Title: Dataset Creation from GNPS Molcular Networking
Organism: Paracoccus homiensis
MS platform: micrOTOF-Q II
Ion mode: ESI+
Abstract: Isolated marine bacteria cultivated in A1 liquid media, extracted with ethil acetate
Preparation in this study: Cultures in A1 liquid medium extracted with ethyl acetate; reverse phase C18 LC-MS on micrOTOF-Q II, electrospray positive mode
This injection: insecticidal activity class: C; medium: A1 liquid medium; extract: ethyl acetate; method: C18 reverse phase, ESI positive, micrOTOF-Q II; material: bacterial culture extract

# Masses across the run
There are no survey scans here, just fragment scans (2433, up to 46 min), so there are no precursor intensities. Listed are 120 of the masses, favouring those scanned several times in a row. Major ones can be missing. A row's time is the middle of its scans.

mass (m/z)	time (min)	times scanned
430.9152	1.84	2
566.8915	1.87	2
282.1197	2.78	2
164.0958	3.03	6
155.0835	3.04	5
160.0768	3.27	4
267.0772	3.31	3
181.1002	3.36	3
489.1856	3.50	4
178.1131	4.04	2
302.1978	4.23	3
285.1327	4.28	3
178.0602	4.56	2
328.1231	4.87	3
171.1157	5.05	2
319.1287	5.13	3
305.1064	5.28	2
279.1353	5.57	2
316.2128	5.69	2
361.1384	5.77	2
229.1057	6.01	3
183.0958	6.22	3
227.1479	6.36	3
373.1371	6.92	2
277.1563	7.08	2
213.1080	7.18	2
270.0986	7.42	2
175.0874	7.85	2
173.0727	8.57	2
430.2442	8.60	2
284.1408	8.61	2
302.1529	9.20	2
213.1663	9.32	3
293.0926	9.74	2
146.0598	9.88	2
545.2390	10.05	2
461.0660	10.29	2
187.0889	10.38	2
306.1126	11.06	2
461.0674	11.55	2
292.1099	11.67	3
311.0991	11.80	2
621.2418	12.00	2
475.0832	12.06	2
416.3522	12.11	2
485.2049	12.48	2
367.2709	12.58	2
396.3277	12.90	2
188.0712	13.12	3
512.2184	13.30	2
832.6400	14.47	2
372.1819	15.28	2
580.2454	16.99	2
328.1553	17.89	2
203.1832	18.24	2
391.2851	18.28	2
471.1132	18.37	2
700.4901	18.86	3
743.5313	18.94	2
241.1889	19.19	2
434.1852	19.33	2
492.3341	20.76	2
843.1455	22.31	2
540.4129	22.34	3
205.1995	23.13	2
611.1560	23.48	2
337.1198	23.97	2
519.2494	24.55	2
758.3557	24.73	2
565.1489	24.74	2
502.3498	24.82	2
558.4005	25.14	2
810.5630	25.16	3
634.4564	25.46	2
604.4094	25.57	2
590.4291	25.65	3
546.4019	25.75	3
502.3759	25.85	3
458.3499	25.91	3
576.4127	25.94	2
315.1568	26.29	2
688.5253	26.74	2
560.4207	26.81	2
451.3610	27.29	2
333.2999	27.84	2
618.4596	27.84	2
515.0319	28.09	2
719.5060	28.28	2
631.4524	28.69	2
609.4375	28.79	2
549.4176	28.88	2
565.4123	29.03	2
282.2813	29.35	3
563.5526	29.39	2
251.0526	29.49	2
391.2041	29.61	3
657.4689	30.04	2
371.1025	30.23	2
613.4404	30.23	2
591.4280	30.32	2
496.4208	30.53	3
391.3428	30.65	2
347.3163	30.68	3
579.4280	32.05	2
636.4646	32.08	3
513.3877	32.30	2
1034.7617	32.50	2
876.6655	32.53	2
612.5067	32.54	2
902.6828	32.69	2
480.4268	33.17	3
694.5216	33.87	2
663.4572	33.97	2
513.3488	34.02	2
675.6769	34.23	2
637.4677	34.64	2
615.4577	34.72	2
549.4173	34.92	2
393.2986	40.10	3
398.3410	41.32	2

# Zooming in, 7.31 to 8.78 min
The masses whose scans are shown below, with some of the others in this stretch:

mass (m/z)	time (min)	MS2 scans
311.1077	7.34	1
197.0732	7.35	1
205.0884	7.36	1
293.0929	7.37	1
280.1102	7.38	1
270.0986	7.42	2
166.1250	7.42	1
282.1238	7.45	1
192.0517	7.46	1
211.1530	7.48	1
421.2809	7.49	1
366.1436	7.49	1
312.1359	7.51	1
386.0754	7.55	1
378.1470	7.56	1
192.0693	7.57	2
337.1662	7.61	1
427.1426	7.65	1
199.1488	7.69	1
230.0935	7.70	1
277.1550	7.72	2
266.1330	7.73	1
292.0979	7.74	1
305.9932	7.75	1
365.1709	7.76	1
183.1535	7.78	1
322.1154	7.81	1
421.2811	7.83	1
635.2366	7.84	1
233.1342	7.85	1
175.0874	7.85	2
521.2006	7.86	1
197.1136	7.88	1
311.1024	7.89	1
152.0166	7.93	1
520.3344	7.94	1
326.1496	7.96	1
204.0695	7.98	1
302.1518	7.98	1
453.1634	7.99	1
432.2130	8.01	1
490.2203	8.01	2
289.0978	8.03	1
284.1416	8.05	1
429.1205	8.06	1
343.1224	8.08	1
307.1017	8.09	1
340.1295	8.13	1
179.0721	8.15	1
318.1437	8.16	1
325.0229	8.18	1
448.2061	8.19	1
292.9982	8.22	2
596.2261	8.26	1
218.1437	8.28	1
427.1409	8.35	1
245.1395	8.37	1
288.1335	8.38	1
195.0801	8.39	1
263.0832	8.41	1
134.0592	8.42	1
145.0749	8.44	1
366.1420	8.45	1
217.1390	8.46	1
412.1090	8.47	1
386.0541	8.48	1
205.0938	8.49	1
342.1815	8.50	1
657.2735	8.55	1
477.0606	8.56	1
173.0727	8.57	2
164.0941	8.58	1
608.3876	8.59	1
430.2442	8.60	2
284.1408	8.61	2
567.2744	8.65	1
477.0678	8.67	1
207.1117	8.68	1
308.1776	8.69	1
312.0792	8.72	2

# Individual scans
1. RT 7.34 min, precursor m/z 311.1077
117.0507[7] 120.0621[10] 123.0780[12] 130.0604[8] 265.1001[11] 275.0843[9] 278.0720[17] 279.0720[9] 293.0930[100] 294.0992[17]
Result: Neutral losses: CH2O2 to 265.1001. Candidate ion formulas, none certain: C14H19N2O4S+, score 0.27. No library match.

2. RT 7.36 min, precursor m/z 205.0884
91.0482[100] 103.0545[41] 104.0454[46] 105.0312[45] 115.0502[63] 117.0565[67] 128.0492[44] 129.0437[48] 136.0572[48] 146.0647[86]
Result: No formula scored well. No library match.

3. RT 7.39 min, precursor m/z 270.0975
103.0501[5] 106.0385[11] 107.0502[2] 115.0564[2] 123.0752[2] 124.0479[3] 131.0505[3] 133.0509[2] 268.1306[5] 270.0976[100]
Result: No formula scored well. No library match.

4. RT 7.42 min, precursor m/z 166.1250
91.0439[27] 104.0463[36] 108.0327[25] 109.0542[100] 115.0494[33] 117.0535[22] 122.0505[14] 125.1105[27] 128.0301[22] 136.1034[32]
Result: No formula scored well. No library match.

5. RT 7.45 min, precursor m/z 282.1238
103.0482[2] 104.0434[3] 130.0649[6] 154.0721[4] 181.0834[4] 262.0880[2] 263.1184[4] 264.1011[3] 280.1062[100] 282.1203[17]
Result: Ion formula probably C16H16N3O2+. A better scan would help confirm this.

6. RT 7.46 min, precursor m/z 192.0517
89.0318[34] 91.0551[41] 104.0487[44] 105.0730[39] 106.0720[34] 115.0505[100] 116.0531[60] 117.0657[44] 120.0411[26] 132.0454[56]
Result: No formula scored well. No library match.

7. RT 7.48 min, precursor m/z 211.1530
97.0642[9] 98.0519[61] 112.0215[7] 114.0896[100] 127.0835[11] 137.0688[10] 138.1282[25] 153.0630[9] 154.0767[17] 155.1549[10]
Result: No formula scored well. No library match.

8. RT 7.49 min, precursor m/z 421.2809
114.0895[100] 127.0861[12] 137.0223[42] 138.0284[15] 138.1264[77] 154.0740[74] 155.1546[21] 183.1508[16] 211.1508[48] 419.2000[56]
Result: Ion formula probably C22H37N4O4+. Confidence 0.65.
Fragment ions:
- 155.1546 = C9H19N2+
- 154.0740 = C7H10N2O2+•
- 138.1264 = C9H16N+
- 137.0223 = C7H5O3+
- 127.0861 = C6H11N2O+

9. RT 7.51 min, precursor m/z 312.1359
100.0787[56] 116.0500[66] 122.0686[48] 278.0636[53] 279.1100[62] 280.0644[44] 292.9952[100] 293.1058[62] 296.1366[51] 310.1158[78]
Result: No formula scored well. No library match.

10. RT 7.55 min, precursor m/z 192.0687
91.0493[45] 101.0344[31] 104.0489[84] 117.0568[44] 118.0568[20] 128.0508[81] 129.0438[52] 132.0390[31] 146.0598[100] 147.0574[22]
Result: Probably not a sample metabolite as such: calcium adduct ion, CaC7H12N4+. Confidence 0.59.

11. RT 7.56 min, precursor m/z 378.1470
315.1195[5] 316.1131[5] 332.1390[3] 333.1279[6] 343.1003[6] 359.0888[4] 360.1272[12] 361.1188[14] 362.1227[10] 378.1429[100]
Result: Neutral losses: NH3 to 361.1188, CH2O2 to 332.1390. No formula scored well. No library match.

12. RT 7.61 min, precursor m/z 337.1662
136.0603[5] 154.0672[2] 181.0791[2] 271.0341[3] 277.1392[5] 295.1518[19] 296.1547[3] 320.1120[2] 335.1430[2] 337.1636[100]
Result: Ion formula probably C18H25O6+. This spectrum alone may not be enough to confirm it. Confidence 0.61.
Fragment ions:
- 337.1636 = C18H25O6+ precursor
- 295.1518 = C16H23O5+ loss of C2H2O

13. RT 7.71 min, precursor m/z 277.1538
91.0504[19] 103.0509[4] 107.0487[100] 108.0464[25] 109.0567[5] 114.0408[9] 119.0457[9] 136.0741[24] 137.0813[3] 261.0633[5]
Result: [M+H]+ of C15H20N2O3; a weak lead is Cyclo(Tyr-Leu), CC(C)CC1NC(=O)C(Cc2ccc(O)cc2)NC1=O or something close to it. A better scan would help confirm this. Confidence 0.59.
Candidates for C15H20N2O3 [M+H]+, with the chance of each:
- Cyclo(Tyr-Leu), CC(C)CC1NC(=O)C(Cc2ccc(O)cc2)NC1=O (29%)
- CCC(C)C1NC(=O)C(Cc2ccc(O)cc2)NC1=O (8%)
- other (63%)
Fragment ions:
- 136.0741 = C8H10NO+
- 107.0487 = C7H7O+
- 91.0504 = C2H7N2O2+

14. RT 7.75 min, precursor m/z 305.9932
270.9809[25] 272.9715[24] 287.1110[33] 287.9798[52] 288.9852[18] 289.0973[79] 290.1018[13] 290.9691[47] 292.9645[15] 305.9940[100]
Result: Neutral losses: H2O to 287.9798. No formula scored well. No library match.

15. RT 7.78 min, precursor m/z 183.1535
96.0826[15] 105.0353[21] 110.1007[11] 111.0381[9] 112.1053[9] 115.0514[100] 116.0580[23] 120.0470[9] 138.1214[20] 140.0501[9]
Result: No formula scored well. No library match.

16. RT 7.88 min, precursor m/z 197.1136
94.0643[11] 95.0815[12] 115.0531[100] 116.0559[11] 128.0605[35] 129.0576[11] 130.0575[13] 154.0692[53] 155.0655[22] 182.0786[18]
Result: Neutral losses: C3H6 to 155.0655. No formula scored well. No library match.

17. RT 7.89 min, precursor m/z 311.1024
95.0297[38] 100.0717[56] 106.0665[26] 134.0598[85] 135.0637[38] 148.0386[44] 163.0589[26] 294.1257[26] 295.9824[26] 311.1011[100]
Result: No formula scored well. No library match.

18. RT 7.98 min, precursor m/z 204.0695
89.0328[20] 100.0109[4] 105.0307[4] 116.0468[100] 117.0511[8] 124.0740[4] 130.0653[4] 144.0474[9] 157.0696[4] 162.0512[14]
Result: Candidate ion formulas, none certain: C8H14NO3S+, score 0.29. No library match.

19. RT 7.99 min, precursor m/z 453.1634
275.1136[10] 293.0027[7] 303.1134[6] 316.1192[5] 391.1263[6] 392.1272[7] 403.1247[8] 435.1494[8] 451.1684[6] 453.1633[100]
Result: Neutral losses: H2O to 435.1494. No formula scored well. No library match.

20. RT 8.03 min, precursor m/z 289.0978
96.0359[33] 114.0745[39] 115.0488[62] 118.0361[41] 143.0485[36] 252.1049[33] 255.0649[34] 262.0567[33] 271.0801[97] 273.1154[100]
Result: By mass alone: 115.0488 C4H7N2O2+. No formula scored well. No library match.

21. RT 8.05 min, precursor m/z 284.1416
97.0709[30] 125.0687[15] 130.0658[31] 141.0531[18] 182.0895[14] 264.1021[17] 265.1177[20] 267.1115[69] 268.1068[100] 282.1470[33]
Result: No formula scored well. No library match.

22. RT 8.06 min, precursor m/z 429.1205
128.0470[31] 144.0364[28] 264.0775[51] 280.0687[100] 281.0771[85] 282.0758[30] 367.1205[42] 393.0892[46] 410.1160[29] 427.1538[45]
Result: Candidate ion formulas, none certain: C19H21F3N2O4P+, score 0.23; C20H21ClF3N2O3+, score 0.12. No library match.

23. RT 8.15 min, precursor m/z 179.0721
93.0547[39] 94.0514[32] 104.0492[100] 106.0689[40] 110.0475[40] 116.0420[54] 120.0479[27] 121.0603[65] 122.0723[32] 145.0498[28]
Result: By mass alone: 104.0492 C7H6N+, 93.0547 C3H9O3+. No formula scored well. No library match.

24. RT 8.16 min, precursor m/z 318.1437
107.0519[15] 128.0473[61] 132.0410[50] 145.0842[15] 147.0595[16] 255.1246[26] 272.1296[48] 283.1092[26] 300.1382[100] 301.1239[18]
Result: No formula scored well. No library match.

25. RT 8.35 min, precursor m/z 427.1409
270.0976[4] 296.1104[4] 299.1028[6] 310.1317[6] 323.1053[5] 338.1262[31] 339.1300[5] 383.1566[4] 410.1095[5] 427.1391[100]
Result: Ion formula probably C24H19N4O4+. Confidence 0.58.
Candidates for C24H18N4O4 [M+H]+, with the chance of each:
- O=C1CCC(N2C(=O)c3cccc4c(C(O)c5c[nH]c6ncccc56)ccc2c34)C(=O)N1 (10%)
- CC(=O)Nc1ccc(N2C(=O)C(=Cc3cccc([N+](=O)[O-])c3)N=C2c2ccccc2)cc1 (5%)
- other (85%)
Fragment ions:
- 427.1391 = C24H19N4O4+ precursor
- 410.1095 = C24H16N3O4+ loss of NH3
- 338.1262 = C22H16N3O+ loss of C2H3NO3
- 310.1317 = C21H16N3+
- 299.1028 = C16H15N2O4+
- 270.0976 = C15H14N2O3+•

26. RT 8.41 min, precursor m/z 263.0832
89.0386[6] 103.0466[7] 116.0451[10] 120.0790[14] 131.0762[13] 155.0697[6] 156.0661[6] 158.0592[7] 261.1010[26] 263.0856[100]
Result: By mass alone: 89.0386 C7H5+. No formula scored well. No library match.

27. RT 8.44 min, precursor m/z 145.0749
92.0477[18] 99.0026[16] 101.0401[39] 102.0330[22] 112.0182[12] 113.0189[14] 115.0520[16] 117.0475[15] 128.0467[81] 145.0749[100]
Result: Neutral losses: NH3 to 128.0467. By mass alone: 102.0330 C7H4N+. No formula scored well. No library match.

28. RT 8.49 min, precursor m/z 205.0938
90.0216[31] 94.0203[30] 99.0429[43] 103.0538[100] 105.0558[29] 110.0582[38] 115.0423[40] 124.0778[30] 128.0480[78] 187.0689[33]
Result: No formula scored well. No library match.

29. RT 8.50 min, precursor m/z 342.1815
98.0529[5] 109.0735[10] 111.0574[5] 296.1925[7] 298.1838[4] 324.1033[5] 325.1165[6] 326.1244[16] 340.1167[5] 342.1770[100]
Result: No formula scored well. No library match.

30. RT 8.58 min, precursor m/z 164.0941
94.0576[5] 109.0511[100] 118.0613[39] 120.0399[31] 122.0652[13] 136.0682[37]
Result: Ion C7H10N5+, likely [M+H]+ of C7H9N5; structure open.

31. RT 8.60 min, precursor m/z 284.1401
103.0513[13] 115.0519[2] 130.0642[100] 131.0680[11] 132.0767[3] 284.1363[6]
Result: cyclo(L-Trp-L-Pro), C16H17N3O2, [M+H]+, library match (level 2). SMILES O=C1C(Cc2c[nH]c3ccccc23)NC(=O)C2CCCN12.
Fragment ions:
- 284.1363 = C16H18N3O2+ precursor
- 132.0767 = C4H10N3O2+
- 130.0642 = C9H8N+ indolylmethyl (quinolinium)

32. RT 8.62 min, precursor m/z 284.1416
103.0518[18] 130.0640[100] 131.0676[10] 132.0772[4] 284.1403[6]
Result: Neutral formula C16H17N3O2 ([M+H]+); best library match cyclo(L-Trp-L-Pro), SMILES O=C1NC(Cc2c[nH]c3ccccc23)C(=O)N2CCCC12.
Fragment ions:
- 284.1403 = C16H18N3O2+ precursor
- 132.0772 = C4H10N3O2+
- 130.0640 = C9H8N+ indolylmethyl (quinolinium)

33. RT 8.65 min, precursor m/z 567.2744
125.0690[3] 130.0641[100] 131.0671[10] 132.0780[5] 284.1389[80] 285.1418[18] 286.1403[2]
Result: Comes out with scan 31, and the two masses fit one molecule, C16H17N3O2, as [M+H]+ there and [2M+H]+ here. The ion is then C32H35N6O4+.
Fragment ions:
- 284.1389 = C16H18N3O2+
- 130.0641 = C9H8N+

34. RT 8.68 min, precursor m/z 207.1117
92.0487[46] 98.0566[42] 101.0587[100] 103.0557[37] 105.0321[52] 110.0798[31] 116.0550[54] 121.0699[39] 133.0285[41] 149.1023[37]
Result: By mass alone: 92.0487 C6H6N+. No formula scored well. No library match.

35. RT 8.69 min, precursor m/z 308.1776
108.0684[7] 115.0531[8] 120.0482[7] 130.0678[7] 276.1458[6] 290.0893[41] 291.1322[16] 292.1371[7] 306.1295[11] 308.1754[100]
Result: By mass alone: 115.0531 C9H7+. No formula scored well. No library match.

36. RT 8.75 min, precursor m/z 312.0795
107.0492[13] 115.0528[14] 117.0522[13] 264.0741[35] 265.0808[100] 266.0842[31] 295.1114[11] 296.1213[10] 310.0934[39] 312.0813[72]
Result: Neutral losses: CH4S to 264.0741. By mass alone: 107.0492 C7H7O+. No formula scored well. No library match.

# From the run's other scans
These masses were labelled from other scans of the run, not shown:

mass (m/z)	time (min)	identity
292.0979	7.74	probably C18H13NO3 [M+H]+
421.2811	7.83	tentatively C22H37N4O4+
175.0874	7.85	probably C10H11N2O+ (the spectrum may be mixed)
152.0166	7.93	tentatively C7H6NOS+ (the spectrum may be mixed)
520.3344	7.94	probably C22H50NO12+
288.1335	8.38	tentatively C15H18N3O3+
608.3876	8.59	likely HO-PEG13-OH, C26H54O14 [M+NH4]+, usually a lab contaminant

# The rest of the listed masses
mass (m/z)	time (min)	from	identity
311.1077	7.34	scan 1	unassigned
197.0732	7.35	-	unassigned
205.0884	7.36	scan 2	unassigned
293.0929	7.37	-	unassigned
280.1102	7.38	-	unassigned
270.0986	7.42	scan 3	unassigned
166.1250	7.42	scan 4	unassigned
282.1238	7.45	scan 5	tentatively C16H16N3O2+
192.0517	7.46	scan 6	unassigned
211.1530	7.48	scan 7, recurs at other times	unassigned (perhaps background, or a peak's tail)
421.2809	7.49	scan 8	tentatively C22H37N4O4+
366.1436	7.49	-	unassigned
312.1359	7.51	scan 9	unassigned
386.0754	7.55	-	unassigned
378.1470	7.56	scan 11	unassigned
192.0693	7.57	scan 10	probably a calcium adduct ion
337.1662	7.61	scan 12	tentatively C18H25O6+
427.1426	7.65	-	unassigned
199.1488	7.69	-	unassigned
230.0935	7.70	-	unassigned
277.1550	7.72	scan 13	tentatively Cyclo(Tyr-Leu) or an isomer, C15H20N2O3 [M+H]+
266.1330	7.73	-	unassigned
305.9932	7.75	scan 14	unassigned
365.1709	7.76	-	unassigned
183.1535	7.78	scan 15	unassigned
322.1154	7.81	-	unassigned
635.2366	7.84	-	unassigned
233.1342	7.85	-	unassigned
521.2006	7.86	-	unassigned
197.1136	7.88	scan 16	unassigned
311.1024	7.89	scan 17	unassigned
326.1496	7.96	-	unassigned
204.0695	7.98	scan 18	unassigned
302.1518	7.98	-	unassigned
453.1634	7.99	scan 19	unassigned
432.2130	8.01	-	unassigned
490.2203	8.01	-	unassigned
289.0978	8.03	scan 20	unassigned
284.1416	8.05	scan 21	unassigned
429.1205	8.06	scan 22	unassigned
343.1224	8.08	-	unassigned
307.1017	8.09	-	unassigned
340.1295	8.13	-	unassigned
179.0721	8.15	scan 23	unassigned
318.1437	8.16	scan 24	unassigned
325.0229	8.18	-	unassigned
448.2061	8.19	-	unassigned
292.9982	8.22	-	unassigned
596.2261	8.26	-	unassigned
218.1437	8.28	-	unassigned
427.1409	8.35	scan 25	tentatively C24H19N4O4+
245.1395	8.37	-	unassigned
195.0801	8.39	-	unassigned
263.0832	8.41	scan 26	unassigned
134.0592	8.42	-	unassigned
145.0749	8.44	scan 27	unassigned
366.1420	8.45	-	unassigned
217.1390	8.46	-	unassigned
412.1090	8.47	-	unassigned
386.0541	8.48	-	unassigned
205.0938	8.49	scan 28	unassigned
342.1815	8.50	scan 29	unassigned
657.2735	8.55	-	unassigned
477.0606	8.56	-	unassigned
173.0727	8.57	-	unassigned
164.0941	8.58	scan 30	probably C7H9N5 [M+H]+
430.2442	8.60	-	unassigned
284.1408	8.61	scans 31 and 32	putatively cyclo(L-Trp-L-Pro), C16H17N3O2 [M+H]+
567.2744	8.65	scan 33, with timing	probably [2M+H]+ of the molecule that gives 284.1408 (putatively cyclo(L-Trp-L-Pro))
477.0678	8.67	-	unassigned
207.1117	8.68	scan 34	unassigned
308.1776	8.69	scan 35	unassigned
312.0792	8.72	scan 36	unassigned

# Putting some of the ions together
- At 8.61 min, 2 masses probably come from one molecule, putatively cyclo(L-Trp-L-Pro) (C16H17N3O2): 284.1408 [M+H]+ and 567.2744 [2M+H]+.